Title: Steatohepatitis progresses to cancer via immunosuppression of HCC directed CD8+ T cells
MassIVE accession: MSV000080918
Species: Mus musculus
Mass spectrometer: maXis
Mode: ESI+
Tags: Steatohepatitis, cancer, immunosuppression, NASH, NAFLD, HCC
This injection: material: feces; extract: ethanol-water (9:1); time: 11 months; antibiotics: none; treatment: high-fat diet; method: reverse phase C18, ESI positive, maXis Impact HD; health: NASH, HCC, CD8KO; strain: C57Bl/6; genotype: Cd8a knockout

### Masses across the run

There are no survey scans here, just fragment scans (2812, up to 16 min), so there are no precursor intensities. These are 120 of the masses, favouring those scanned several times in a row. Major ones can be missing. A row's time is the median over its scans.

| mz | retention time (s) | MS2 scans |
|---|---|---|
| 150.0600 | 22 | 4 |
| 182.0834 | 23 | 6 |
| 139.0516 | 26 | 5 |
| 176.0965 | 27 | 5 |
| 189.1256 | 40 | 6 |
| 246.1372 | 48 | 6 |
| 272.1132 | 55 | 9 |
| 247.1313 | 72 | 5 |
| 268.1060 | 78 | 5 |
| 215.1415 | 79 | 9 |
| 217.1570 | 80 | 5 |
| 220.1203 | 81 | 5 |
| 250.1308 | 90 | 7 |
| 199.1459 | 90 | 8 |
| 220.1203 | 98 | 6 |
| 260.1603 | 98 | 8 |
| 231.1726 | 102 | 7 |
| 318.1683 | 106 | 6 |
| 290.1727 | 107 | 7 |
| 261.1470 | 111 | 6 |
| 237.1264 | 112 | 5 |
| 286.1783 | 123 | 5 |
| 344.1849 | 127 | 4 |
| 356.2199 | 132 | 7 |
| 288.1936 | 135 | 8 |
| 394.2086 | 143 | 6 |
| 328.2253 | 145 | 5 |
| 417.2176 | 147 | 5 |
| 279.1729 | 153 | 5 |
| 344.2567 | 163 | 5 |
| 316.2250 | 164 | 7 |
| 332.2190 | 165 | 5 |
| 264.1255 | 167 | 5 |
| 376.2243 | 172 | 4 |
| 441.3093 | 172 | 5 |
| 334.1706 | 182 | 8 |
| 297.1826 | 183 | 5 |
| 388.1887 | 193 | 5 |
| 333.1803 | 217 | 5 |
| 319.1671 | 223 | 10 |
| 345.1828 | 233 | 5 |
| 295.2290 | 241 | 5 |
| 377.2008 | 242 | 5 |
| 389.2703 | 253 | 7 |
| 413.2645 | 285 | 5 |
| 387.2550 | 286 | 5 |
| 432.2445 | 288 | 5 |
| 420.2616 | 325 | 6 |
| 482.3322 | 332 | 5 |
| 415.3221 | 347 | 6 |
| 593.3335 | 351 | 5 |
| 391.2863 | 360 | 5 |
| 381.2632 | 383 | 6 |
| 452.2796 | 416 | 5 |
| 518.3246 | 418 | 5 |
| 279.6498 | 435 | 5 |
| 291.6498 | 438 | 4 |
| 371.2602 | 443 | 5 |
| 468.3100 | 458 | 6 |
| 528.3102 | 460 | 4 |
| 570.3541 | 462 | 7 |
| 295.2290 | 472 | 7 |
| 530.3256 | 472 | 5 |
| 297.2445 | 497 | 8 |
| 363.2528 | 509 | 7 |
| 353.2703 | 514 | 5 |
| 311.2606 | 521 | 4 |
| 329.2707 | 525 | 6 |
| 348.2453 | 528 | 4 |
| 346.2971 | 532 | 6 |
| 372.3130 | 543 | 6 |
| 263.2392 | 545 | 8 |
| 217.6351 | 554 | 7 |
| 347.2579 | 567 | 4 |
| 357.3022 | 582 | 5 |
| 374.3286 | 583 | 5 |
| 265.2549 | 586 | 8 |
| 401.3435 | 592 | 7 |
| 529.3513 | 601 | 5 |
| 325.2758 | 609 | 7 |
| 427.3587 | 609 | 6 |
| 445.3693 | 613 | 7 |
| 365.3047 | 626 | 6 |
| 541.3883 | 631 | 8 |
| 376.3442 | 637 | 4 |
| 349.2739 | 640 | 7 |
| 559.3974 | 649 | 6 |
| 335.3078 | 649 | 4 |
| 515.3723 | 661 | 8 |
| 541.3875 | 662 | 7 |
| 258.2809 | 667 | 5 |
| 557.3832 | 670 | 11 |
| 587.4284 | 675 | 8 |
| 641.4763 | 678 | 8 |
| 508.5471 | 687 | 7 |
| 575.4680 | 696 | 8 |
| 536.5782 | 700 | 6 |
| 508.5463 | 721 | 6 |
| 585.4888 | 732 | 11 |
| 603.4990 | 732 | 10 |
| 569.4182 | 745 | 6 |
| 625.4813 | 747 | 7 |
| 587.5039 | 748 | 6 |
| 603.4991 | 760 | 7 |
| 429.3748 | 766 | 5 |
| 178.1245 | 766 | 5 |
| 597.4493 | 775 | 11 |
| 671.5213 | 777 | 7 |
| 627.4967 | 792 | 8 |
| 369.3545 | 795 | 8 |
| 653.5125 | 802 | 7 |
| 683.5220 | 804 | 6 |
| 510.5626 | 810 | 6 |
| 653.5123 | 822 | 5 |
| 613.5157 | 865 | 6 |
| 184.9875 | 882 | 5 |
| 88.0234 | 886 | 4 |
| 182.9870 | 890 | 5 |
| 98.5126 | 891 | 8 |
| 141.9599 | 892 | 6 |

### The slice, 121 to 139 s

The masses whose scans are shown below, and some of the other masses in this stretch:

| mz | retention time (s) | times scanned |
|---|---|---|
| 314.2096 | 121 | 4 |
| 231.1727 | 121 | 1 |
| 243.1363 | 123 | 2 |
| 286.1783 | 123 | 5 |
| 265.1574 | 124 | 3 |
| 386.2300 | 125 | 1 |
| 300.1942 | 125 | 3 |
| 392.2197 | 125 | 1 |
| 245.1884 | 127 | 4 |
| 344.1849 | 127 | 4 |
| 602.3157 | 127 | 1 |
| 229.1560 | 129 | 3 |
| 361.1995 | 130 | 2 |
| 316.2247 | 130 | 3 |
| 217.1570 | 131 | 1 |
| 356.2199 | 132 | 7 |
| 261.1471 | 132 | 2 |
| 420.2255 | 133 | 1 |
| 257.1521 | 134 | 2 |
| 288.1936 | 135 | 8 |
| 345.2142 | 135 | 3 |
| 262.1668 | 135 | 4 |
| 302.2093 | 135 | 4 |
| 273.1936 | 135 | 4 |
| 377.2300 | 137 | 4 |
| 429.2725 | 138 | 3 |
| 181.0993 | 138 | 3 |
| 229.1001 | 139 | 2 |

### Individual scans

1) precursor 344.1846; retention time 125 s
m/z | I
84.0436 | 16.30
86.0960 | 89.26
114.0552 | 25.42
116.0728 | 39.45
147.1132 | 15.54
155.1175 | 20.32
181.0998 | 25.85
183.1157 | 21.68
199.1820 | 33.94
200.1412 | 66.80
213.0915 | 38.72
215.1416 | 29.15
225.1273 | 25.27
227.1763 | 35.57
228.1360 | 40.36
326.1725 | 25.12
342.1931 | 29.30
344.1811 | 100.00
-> Tentative composition C15H26N3O6+. This scan alone may not settle the call.
Fragment ions: 84.0436 C4H6NO+; 86.0960 C5H12N+; 114.0552 C5H8NO2+; 116.0728 C5H10NO2+; 147.1132 C6H15N2O2+; 155.1175 C8H15N2O+; 181.0998 C9H13N2O2+; 183.1157 C9H15N2O2+; 199.1820 C11H23N2O+; 200.1412 C9H18N3O2+; 213.0915 C14H13O2+; 215.1416 C10H19N2O3+; 227.1763 C12H23N2O2+; 228.1360 C10H18N3O3+; 326.1725 C15H24N3O5+ (H2O lost); 344.1811 C15H26N3O6+ (precursor)

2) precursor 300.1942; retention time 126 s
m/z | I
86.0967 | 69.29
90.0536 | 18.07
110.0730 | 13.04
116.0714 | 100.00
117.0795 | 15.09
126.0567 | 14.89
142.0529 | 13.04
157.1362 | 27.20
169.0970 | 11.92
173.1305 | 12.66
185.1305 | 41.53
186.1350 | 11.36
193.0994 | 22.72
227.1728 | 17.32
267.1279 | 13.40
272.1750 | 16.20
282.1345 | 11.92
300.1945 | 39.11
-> Likely formula C14H25N3O4 ([M+H]+, ion C14H26N3O4+). This scan alone may not settle the call.
Chance of each structure for C14H25N3O4 [M+H]+: Leu-Ala-Pro, CC(C)CC(N)C(=O)NC(C)C(=O)N1CCCC1C(=O)O (15%); Ala-Ile-Pro, CCC(C)C(NC(=O)C(C)N)C(=O)N1CCCC1C(=O)O (10%); Ala-Leu-Pro, CC(C)CC(NC(=O)C(C)N)C(=O)N1CCCC1C(=O)O (9%); Ile-Ala-Pro, CCC(C)C(N)C(=O)NC(C)C(=O)N1CCCC1C(=O)O (7%); not listed (59%)
Fragment ions: 86.0967 C5H12N+; 110.0730 C5H8N3+; 116.0714 C5H10NO2+; 126.0567 C6H8NO2+; 157.1362 C8H17N2O+; 169.0970 C8H13N2O2+; 173.1305 C8H17N2O2+; 185.1305 C9H17N2O2+; 300.1945 C14H26N3O4+ (precursor)

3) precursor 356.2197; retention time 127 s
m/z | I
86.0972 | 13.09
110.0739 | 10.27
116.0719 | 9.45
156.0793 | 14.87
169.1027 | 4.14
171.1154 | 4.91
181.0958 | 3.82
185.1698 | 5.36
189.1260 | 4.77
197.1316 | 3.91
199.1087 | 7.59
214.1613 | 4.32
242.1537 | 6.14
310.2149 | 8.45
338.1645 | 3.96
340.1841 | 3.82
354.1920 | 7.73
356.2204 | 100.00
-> Tentative composition C17H30N3O5+. Another ion of the same compound would help confirm this.
Fragment ions: 86.0972 C5H12N+; 116.0719 C5H10NO2+; 169.1027 C13H13+; 171.1154 C8H15N2O2+; 189.1260 C8H17N2O3+; 197.1316 C10H17N2O2+; 199.1087 C9H15N2O3+; 214.1613 C15H20N+; 310.2149 C16H28N3O3+ (CH2O2 lost); 356.2204 C17H30N3O5+ (precursor)

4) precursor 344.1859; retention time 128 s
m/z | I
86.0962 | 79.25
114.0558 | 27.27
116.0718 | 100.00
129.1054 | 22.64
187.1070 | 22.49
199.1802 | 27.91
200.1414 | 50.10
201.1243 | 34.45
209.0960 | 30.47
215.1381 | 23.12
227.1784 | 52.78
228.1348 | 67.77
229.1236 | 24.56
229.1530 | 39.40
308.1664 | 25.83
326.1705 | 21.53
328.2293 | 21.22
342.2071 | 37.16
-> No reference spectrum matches. Formula: undetermined. Losses from the precursor: 2 H2O to 308.1664. By mass alone: 116.0718 C5H10NO2+, 86.0962 C5H12N+. Often a marker: 86.0962 (leucine or isoleucine immonium); isomers are possible.

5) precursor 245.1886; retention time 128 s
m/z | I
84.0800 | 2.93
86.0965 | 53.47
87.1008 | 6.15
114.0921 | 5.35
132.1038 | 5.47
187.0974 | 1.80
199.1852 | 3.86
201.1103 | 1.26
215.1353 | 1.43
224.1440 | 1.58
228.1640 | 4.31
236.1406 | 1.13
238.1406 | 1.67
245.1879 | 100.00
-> Likely formula C12H24N2O3 ([M+H]+, ion C12H25N2O3+). This scan alone may not settle the call.
Chance of each structure for C12H24N2O3 [M+H]+: H-Leu-Ile-OH, CCC(C)C(NC(=O)C(N)CC(C)C)C(=O)O (14%); Leucylleucine, CC(C)CC(N)C(=O)NC(CC(C)C)C(=O)O (12%); not listed (74%)
Fragment ions: 84.0800 C5H10N+; 86.0965 C5H12N+; 114.0921 C6H12NO+; 132.1038 C6H14NO2+; 245.1879 C12H25N2O3+ (precursor)

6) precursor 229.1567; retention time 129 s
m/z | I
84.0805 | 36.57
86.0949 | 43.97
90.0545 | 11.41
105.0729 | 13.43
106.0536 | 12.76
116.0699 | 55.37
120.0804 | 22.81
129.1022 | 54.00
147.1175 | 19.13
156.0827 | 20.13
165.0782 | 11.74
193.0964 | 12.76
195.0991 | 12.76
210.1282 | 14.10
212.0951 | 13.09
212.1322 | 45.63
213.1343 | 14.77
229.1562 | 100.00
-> Likely formula C11H20N2O3 ([M+H]+, ion C11H21N2O3+). Likely class: Carboxylic acids and derivatives. This scan alone may not settle the call.
Fragment ions: 84.0805 C5H10N+; 90.0545 C3H8NO2+; 116.0699 C5H10NO2+; 120.0804 C8H10N+; 129.1022 C6H13N2O+; 212.1322 C11H18NO3+ (NH3 lost); 229.1562 C11H21N2O3+ (precursor)

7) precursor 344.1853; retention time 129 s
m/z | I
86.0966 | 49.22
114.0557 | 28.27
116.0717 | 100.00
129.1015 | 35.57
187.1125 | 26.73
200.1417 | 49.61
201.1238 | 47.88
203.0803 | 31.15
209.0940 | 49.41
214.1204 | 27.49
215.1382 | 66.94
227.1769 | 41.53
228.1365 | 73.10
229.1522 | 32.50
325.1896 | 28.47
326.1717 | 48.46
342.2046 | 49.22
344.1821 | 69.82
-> Tentative composition C15H26N3O6+. This scan alone may not settle the call.
Fragment ions: 86.0966 C5H12N+; 114.0557 C5H8NO2+; 116.0717 C5H10NO2+; 129.1015 C6H13N2O+; 187.1125 C13H15O+; 200.1417 C9H18N3O2+; 201.1238 C9H17N2O3+; 209.0940 C10H13N2O3+; 214.1204 C9H16N3O3+; 215.1382 C10H19N2O3+; 227.1769 C12H23N2O2+; 228.1365 C10H18N3O3+; 326.1717 C15H24N3O5+ (H2O lost); 344.1821 C15H26N3O6+ (precursor)

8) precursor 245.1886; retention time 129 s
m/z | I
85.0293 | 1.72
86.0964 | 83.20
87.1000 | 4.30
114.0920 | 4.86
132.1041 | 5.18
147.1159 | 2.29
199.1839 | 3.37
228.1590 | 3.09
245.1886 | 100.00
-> [M+H]+ of C12H24N2O3; a weak lead is Leucylleucine, CC(C)CC(N)C(=O)NC(CC(C)C)C(=O)O or something close to it. Likely class: Carboxylic acids and derivatives.
Fragment ions: 86.0964 C5H12N+; 114.0920 C6H12NO+; 132.1041 C6H14NO2+; 199.1839 C11H23N2O+ (CH2O2 lost); 245.1886 C12H25N2O3+ (precursor)

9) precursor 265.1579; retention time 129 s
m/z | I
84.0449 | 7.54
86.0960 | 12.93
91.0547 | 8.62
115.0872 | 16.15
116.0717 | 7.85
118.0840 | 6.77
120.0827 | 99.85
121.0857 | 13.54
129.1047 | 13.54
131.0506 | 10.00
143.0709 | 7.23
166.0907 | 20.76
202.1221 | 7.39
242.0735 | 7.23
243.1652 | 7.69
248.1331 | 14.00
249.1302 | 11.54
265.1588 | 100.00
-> Tentative composition C14H21N2O3+. Likely class: Carboxylic acids and derivatives.
Chance of each structure for C14H20N2O3 [M+H]+: 2-(5-aminopentanoylamino)-3-phenylpropanoic acid, NCCCCC(=O)NC(Cc1ccccc1)C(=O)O (38%); not listed (62%)
Fragment ions: 84.0449 C4H6NO+; 86.0960 C5H12N+; 91.0547 C7H7+; 115.0872 C5H11N2O+; 116.0717 C5H10NO2+; 120.0827 C8H10N+; 129.1047 C6H13N2O+; 131.0506 C9H7O+; 143.0709 C7H11O3+; 202.1221 C13H16NO+ (CH5NO2 lost); 265.1588 C14H21N2O3+ (precursor)

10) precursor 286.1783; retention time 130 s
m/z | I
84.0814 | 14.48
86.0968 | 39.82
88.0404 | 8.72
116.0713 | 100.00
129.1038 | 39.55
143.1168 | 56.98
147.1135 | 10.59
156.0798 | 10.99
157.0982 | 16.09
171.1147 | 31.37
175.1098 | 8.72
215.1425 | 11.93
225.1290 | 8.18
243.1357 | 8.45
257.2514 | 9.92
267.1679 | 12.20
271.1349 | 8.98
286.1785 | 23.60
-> Likely formula C13H23N3O4 ([M+H]+, ion C13H24N3O4+).
Chance of each structure for C13H23N3O4 [M+H]+: Gly-Leu-Pro, CC(C)CC(NC(=O)CN)C(=O)N1CCCC1C(=O)O (14%); CC(C)CC(N)C(=O)NCC(=O)N1CCCC1C(=O)O (13%); Gly-Ile-Pro, CCC(C)C(NC(=O)CN)C(=O)N1CCCC1C(=O)O (10%); Ala-Val-Pro, CC(N)C(=O)NC(C(=O)N1CCCC1C(=O)O)C(C)C (9%); Ile-Gly-Pro, CCC(C)C(N)C(=O)NCC(=O)N1CCCC1C(=O)O (8%); not listed (46%)
Fragment ions: 84.0814 C5H10N+; 86.0968 C5H12N+; 88.0404 C3H6NO2+; 116.0713 C5H10NO2+; 129.1038 C6H13N2O+; 147.1135 C6H15N2O2+; 157.0982 C7H13N2O2+; 171.1147 C8H15N2O2+; 175.1098 C7H15N2O3+; 215.1425 C10H19N2O3+ (C3H5NO lost); 243.1357 C11H19N2O4+ (C2H5N lost); 286.1785 C13H24N3O4+ (precursor)

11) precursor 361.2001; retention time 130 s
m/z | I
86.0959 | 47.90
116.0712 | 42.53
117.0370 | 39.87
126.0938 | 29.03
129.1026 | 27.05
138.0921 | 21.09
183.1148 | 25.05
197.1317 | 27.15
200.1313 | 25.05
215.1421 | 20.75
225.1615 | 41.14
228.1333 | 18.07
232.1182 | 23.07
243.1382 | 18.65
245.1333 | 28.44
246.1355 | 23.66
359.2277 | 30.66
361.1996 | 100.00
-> Tentative composition C16H29N2O7+. This scan alone may not settle the call.
Fragment ions: 86.0959 C5H12N+; 116.0712 C5H10NO2+; 126.0938 C7H12NO+; 129.1026 C6H13N2O+; 138.0921 C8H12NO+; 183.1148 C9H15N2O2+; 200.1313 C10H18NO3+; 215.1421 C10H19N2O3+; 225.1615 C12H21N2O2+; 232.1182 C10H18NO5+; 243.1382 C11H19N2O4+; 246.1355 C11H20NO5+; 361.1996 C16H29N2O7+ (precursor)

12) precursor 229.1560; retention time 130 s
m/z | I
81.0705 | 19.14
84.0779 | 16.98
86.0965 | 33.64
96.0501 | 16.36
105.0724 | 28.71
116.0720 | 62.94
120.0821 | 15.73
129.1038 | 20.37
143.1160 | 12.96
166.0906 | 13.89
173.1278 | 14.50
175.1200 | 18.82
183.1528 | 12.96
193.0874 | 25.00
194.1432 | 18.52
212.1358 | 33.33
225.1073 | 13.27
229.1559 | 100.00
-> Tentative composition C11H21N2O3+. Likely class: Carboxylic acids and derivatives.
Fragment ions: 81.0705 C6H9+; 86.0965 C5H12N+; 105.0724 C8H9+; 116.0720 C5H10NO2+; 120.0821 C8H10N+; 129.1038 C6H13N2O+; 173.1278 C8H17N2O2+ (C3H4O lost); 183.1528 C10H19N2O+ (CH2O2 lost); 229.1559 C11H21N2O3+ (precursor)

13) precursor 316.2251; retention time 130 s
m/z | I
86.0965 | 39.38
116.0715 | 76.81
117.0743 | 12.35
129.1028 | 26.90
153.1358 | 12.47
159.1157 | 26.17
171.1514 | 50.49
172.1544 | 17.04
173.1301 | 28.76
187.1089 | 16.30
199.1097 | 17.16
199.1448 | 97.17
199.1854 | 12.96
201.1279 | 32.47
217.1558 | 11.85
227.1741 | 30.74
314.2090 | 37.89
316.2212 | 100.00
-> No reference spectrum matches. Tentative formulas, best first: C15H30N3O4+ 0.10. By mass alone: 116.0715 C5H10NO2+, 86.0965 C5H12N+. Often a marker: 86.0965 (leucine or isoleucine immonium); isomers are possible.

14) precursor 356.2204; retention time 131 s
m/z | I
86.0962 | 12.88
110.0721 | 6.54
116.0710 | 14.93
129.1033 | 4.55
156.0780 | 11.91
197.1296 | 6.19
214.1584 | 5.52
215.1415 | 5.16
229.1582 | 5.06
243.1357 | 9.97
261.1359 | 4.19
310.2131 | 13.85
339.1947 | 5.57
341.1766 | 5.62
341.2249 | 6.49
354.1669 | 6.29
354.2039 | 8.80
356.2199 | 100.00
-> Tentative composition C17H30N3O5+. This scan alone may not settle the call.
Fragment ions: 86.0962 C5H12N+; 110.0721 C5H8N3+; 116.0710 C5H10NO2+; 129.1033 C6H13N2O+; 156.0780 C6H10N3O2+; 197.1296 C10H17N2O2+; 215.1415 C10H19N2O3+; 243.1357 C11H19N2O4+; 310.2131 C16H28N3O3+ (CH2O2 lost); 339.1947 C17H27N2O5+ (NH3 lost); 356.2199 C17H30N3O5+ (precursor)

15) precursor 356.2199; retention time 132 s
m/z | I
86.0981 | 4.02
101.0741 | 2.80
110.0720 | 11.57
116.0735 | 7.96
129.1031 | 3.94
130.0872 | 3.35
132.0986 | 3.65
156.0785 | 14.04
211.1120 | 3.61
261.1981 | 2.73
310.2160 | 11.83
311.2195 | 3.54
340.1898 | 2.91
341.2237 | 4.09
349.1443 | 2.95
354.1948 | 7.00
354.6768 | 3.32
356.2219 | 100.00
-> Tentative composition C17H30N3O5+. This scan alone may not settle the call.
Fragment ions: 86.0981 C5H12N+; 110.0720 C5H8N3+; 129.1031 C6H13N2O+; 130.0872 C6H12NO2+; 156.0785 C6H10N3O2+; 211.1120 C15H15O+; 261.1981 C16H25N2O+ (CH5NO4 lost); 310.2160 C16H28N3O3+ (CH2O2 lost); 340.1898 C16H26N3O5+ (CH4 lost); 356.2219 C17H30N3O5+ (precursor)

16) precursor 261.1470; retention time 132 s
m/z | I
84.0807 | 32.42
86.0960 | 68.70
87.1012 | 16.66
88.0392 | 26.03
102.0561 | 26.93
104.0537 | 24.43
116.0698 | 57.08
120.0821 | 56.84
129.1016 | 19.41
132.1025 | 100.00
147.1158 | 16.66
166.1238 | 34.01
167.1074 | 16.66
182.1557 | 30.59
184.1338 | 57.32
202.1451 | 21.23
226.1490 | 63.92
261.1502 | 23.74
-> Likely formula C11H20N2O5 ([M+H]+, ion C11H21N2O5+). This scan alone may not settle the call.
Chance of each structure for C11H20N2O5 [M+H]+: gamma-Glutamylleucine, CC(C)CC(NC(=O)CCC(N)C(=O)O)C(=O)O (25%); gamma-Glu-Ile, CCC(C)C(NC(=O)CCC(N)C(=O)O)C(=O)O (18%); not listed (57%)
Fragment ions: 84.0807 C5H10N+; 86.0960 C5H12N+; 88.0392 C3H6NO2+; 102.0561 C4H8NO2+; 116.0698 C5H10NO2+; 120.0821 C8H10N+; 129.1016 C6H13N2O+; 132.1025 C6H14NO2+; 147.1158 C6H15N2O2+; 166.1238 C10H16NO+ (CH5NO4 lost); 167.1074 C10H15O2+ (CH6N2O3 lost); 184.1338 C10H18NO2+ (CH3NO3 lost); 202.1451 C10H20NO3+ (CHNO2 lost)

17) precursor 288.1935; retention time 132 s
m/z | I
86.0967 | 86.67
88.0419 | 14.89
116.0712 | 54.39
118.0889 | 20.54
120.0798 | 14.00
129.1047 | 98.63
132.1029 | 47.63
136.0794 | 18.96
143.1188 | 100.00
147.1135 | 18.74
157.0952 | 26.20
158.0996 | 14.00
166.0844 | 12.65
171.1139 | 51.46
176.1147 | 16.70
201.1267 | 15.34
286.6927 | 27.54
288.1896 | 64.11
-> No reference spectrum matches. Tentative formulas, best first: C13H26N3O4+ 0.27. By mass alone: 118.0889 C5H12NO2+, 116.0712 C5H10NO2+, 88.0419 C3H6NO2+, 86.0967 C5H12N+. Often a marker: 86.0967 (leucine or isoleucine immonium); isomers are possible.

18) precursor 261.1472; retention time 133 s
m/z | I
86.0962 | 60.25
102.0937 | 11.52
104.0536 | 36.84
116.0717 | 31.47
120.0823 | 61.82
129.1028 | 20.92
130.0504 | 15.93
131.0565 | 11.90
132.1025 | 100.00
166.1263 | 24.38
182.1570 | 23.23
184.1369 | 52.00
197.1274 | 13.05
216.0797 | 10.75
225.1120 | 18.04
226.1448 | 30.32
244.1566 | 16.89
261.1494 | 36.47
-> Tentative composition C11H21N2O5+. Likely class: Carboxylic acids and derivatives. This scan alone may not settle the call.
Fragment ions: 86.0962 C5H12N+; 102.0937 C5H12NO+; 116.0717 C5H10NO2+; 120.0823 C8H10N+; 129.1028 C6H13N2O+; 130.0504 C5H8NO3+; 132.1025 C6H14NO2+; 261.1494 C11H21N2O5+ (precursor)

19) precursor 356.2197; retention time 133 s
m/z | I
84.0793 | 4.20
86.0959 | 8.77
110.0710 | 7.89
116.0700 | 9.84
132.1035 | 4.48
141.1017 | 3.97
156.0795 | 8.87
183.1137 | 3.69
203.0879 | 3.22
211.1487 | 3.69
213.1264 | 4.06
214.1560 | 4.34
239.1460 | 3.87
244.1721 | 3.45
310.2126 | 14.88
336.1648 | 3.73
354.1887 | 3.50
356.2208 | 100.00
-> Tentative composition C17H30N3O5+. This scan alone may not settle the call.
Fragment ions: 86.0959 C5H12N+; 110.0710 C5H8N3+; 116.0700 C5H10NO2+; 132.1035 C6H14NO2+; 141.1017 C7H13N2O+; 183.1137 C9H15N2O2+; 211.1487 C16H19+; 213.1264 C10H17N2O3+; 214.1560 C10H20N3O2+; 244.1721 C16H22NO+; 310.2126 C16H28N3O3+ (CH2O2 lost); 356.2208 C17H30N3O5+ (precursor)

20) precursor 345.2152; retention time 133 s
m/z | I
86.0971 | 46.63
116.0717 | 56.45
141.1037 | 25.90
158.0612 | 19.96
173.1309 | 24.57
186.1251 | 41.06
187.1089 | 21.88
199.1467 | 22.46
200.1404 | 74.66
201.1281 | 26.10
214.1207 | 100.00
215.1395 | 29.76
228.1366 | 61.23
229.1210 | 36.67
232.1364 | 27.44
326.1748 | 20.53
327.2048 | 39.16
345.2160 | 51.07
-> Likely formula C15H28N4O5 ([M+H]+, ion C15H29N4O5+).
Chance of each structure for C15H28N4O5 [M+H]+: Ile-Asn-Val, CCC(C)C(N)C(=O)NC(CC(N)=O)C(=O)NC(C(=O)O)C(C)C (10%); Asn-Val-Ile, CCC(C)C(NC(=O)C(NC(=O)C(N)CC(N)=O)C(C)C)C(=O)O (10%); Leu-Asn-Val, CC(C)CC(N)C(=O)NC(CC(N)=O)C(=O)NC(C(=O)O)C(C)C (9%); Val-Asn-Ile, CCC(C)C(NC(=O)C(CC(N)=O)NC(=O)C(N)C(C)C)C(=O)O (5%); CCCC(N)C(=O)NC(CC(N)=O)C(=O)NC(C(=O)O)C(C)CC (in silico) (4%); not listed (62%)
Fragment ions: 86.0971 C5H12N+; 116.0717 C5H10NO2+; 141.1037 C7H13N2O+; 158.0612 C10H8NO+; 173.1309 C8H17N2O2+; 186.1251 C8H16N3O2+; 187.1089 C8H15N2O3+; 199.1467 C10H19N2O2+; 200.1404 C9H18N3O2+; 214.1207 C9H16N3O3+; 215.1395 C10H19N2O3+; 228.1366 C10H18N3O3+; 229.1210 C10H17N2O4+; 232.1364 C14H18NO2+; 327.2048 C15H27N4O4+ (H2O lost); 345.2160 C15H29N4O5+ (precursor)

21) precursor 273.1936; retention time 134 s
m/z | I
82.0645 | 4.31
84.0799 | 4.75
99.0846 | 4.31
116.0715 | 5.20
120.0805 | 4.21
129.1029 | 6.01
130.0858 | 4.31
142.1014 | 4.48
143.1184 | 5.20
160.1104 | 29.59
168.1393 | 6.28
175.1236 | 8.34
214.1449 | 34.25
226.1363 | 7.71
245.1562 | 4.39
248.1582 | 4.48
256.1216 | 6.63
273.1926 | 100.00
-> Likely formula C12H24N4O3 ([M+H]+, ion C12H25N4O3+). This scan alone may not settle the call.
Chance of each structure for C12H24N4O3 [M+H]+: CCC(C)C(NC(=O)CCCCNC(=N)N)C(=O)O (in silico) (11%); CC(C)CC(NC(=O)CCCCNC(=N)N)C(=O)O (in silico) (7%); not listed (82%)
Fragment ions: 82.0645 C5H8N+; 84.0799 C5H10N+; 116.0715 C5H10NO2+; 120.0805 C8H10N+; 129.1029 C6H13N2O+; 143.1184 C7H15N2O+; 160.1104 C6H14N3O2+; 168.1393 C10H18NO+; 175.1236 C11H15N2+; 214.1449 C11H20NO3+ (CH5N3 lost); 273.1926 C12H25N4O3+ (precursor)

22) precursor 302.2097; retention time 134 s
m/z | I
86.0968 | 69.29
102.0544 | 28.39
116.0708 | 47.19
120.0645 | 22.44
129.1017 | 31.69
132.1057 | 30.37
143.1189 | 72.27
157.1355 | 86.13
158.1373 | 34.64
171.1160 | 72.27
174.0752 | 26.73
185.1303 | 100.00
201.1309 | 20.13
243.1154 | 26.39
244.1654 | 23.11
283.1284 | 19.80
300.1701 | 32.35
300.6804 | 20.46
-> Likely formula C14H27N3O4 ([M+H]+, ion C14H28N3O4+). This scan alone may not settle the call.
Chance of each structure for C14H27N3O4 [M+H]+: Ala-Leu-Val, CC(C)CC(NC(=O)C(C)N)C(=O)NC(C(=O)O)C(C)C (16%); Ala-Ile-Val, CCC(C)C(NC(=O)C(C)N)C(=O)NC(C(=O)O)C(C)C (8%); Ala-Val-Leu, CC(C)CC(NC(=O)C(NC(=O)C(C)N)C(C)C)C(=O)O (3%); not listed (73%)
Fragment ions: 86.0968 C5H12N+; 102.0544 C4H8NO2+; 116.0708 C5H10NO2+; 129.1017 C6H13N2O+; 143.1189 C7H15N2O+; 157.1355 C8H17N2O+; 171.1160 C8H15N2O2+; 185.1303 C9H17N2O2+; 244.1654 C11H22N3O3+ (C3H6O lost)

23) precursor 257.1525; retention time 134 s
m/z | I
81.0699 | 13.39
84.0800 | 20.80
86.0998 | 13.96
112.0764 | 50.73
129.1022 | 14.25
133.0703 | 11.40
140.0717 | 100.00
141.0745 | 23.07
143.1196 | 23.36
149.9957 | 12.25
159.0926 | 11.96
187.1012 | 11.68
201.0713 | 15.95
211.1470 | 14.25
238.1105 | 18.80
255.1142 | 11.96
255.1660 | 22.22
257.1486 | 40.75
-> Tentative composition C12H21N2O4+.
Fragment ions: 81.0699 C6H9+; 84.0800 C5H10N+; 112.0764 C6H10NO+; 129.1022 C6H13N2O+; 140.0717 C7H10NO2+; 143.1196 C7H15N2O+; 159.0926 C10H11N2+; 211.1470 C11H19N2O2+ (CH2O2 lost); 257.1486 C12H21N2O4+ (precursor)

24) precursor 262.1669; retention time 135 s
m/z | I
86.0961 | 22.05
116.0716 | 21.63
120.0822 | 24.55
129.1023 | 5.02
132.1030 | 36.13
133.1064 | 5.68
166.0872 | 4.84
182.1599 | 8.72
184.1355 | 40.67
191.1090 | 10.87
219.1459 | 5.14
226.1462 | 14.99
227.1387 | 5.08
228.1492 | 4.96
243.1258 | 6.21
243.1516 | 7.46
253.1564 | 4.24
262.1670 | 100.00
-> Tentative composition C12H24NO5+.
Fragment ions: 86.0961 C5H12N+; 116.0716 C5H10NO2+; 120.0822 C8H10N+; 132.1030 C6H14NO2+; 166.0872 C9H12NO2+; 184.1355 C10H18NO2+ (C2H6O3 lost); 191.1090 C12H15O2+; 226.1462 C12H20NO3+ (2 H2O lost); 262.1670 C12H24NO5+ (precursor)

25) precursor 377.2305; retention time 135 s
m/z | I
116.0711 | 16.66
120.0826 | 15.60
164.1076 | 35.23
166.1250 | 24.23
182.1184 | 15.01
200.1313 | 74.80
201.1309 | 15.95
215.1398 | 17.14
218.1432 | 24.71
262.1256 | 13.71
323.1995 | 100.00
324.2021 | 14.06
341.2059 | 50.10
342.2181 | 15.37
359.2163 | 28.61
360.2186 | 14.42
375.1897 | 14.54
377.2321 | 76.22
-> Likely formula C17H32N2O7 ([M+H]+, ion C17H33N2O7+).
Fragment ions: 116.0711 C5H10NO2+; 120.0826 C8H10N+; 164.1076 C10H14NO+; 166.1250 C10H16NO+; 182.1184 C10H16NO2+; 200.1313 C10H18NO3+; 201.1309 C14H17O+; 215.1398 C10H19N2O3+; 323.1995 C17H27N2O4+ (3 H2O lost); 341.2059 C17H29N2O5+ (2 H2O lost); 359.2163 C17H31N2O6+ (H2O lost); 377.2321 C17H33N2O7+ (precursor)

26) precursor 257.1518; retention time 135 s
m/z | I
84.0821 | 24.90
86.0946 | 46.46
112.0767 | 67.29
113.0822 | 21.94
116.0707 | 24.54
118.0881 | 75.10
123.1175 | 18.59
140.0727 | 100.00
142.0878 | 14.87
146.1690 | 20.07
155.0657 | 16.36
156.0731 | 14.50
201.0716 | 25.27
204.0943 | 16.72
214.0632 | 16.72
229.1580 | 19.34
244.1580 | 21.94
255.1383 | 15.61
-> Tentative composition C12H21N2O4+. This scan alone may not settle the call.
Fragment ions: 84.0821 C5H10N+; 112.0767 C6H10NO+; 116.0707 C5H10NO2+; 118.0881 C5H12NO2+; 123.1175 C9H15+; 140.0727 C7H10NO2+; 142.0878 C7H12NO2+; 229.1580 C11H21N2O3+ (CO lost)

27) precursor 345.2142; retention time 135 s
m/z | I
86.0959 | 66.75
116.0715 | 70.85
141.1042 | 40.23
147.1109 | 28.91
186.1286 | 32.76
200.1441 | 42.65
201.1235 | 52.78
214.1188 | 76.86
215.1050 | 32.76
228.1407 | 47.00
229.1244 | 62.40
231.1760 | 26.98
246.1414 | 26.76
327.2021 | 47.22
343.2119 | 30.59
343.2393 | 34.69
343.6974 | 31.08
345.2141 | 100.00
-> Likely formula C15H28N4O5 ([M+H]+, ion C15H29N4O5+). This scan alone may not settle the call.
Chance of each structure for C15H28N4O5 [M+H]+: Ile-Asn-Val, CCC(C)C(N)C(=O)NC(CC(N)=O)C(=O)NC(C(=O)O)C(C)C (13%); Leu-Asn-Val, CC(C)CC(N)C(=O)NC(CC(N)=O)C(=O)NC(C(=O)O)C(C)C (8%); not listed (79%)
Fragment ions: 86.0959 C5H12N+; 116.0715 C5H10NO2+; 141.1042 C7H13N2O+; 186.1286 C13H16N+; 200.1441 C14H18N+; 201.1235 C9H17N2O3+; 214.1188 C9H16N3O3+; 215.1050 C9H15N2O4+; 327.2021 C15H27N4O4+ (H2O lost); 345.2141 C15H29N4O5+ (precursor)

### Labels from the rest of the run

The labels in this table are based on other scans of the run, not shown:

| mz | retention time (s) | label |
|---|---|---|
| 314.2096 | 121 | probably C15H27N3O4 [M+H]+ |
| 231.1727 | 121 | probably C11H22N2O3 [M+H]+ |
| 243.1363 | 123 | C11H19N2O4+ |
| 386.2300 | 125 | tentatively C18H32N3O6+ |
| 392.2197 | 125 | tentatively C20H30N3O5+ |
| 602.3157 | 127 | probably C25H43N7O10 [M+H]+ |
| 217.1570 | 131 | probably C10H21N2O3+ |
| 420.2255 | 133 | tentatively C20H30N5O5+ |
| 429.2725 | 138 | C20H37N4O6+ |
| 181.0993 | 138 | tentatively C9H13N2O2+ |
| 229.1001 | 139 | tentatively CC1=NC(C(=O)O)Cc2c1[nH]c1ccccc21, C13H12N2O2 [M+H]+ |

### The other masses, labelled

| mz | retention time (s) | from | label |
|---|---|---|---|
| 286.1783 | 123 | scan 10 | probably C13H23N3O4 [M+H]+ |
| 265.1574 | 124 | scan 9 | tentatively C14H21N2O3+ |
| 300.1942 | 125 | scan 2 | probably C14H25N3O4 [M+H]+ |
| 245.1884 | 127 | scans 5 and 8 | tentatively Leucylleucine or an isomer, C12H24N2O3 [M+H]+ |
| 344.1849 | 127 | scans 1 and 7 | tentatively C15H26N3O6+ |
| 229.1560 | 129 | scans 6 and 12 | probably C11H20N2O3 [M+H]+ |
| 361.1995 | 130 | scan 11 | tentatively C16H29N2O7+ |
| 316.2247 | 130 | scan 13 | unknown |
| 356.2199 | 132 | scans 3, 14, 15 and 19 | tentatively C17H30N3O5+ |
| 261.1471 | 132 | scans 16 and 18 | probably C11H20N2O5 [M+H]+ |
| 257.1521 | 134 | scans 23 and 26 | tentatively C12H21N2O4+ |
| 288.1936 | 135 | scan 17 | unknown |
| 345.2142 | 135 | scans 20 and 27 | probably C15H28N4O5 [M+H]+ |
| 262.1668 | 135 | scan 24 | tentatively C12H24NO5+ |
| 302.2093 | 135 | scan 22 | probably C14H27N3O4 [M+H]+ |
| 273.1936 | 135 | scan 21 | probably C12H24N4O3 [M+H]+ |
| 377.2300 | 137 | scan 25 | probably C17H32N2O7 [M+H]+ |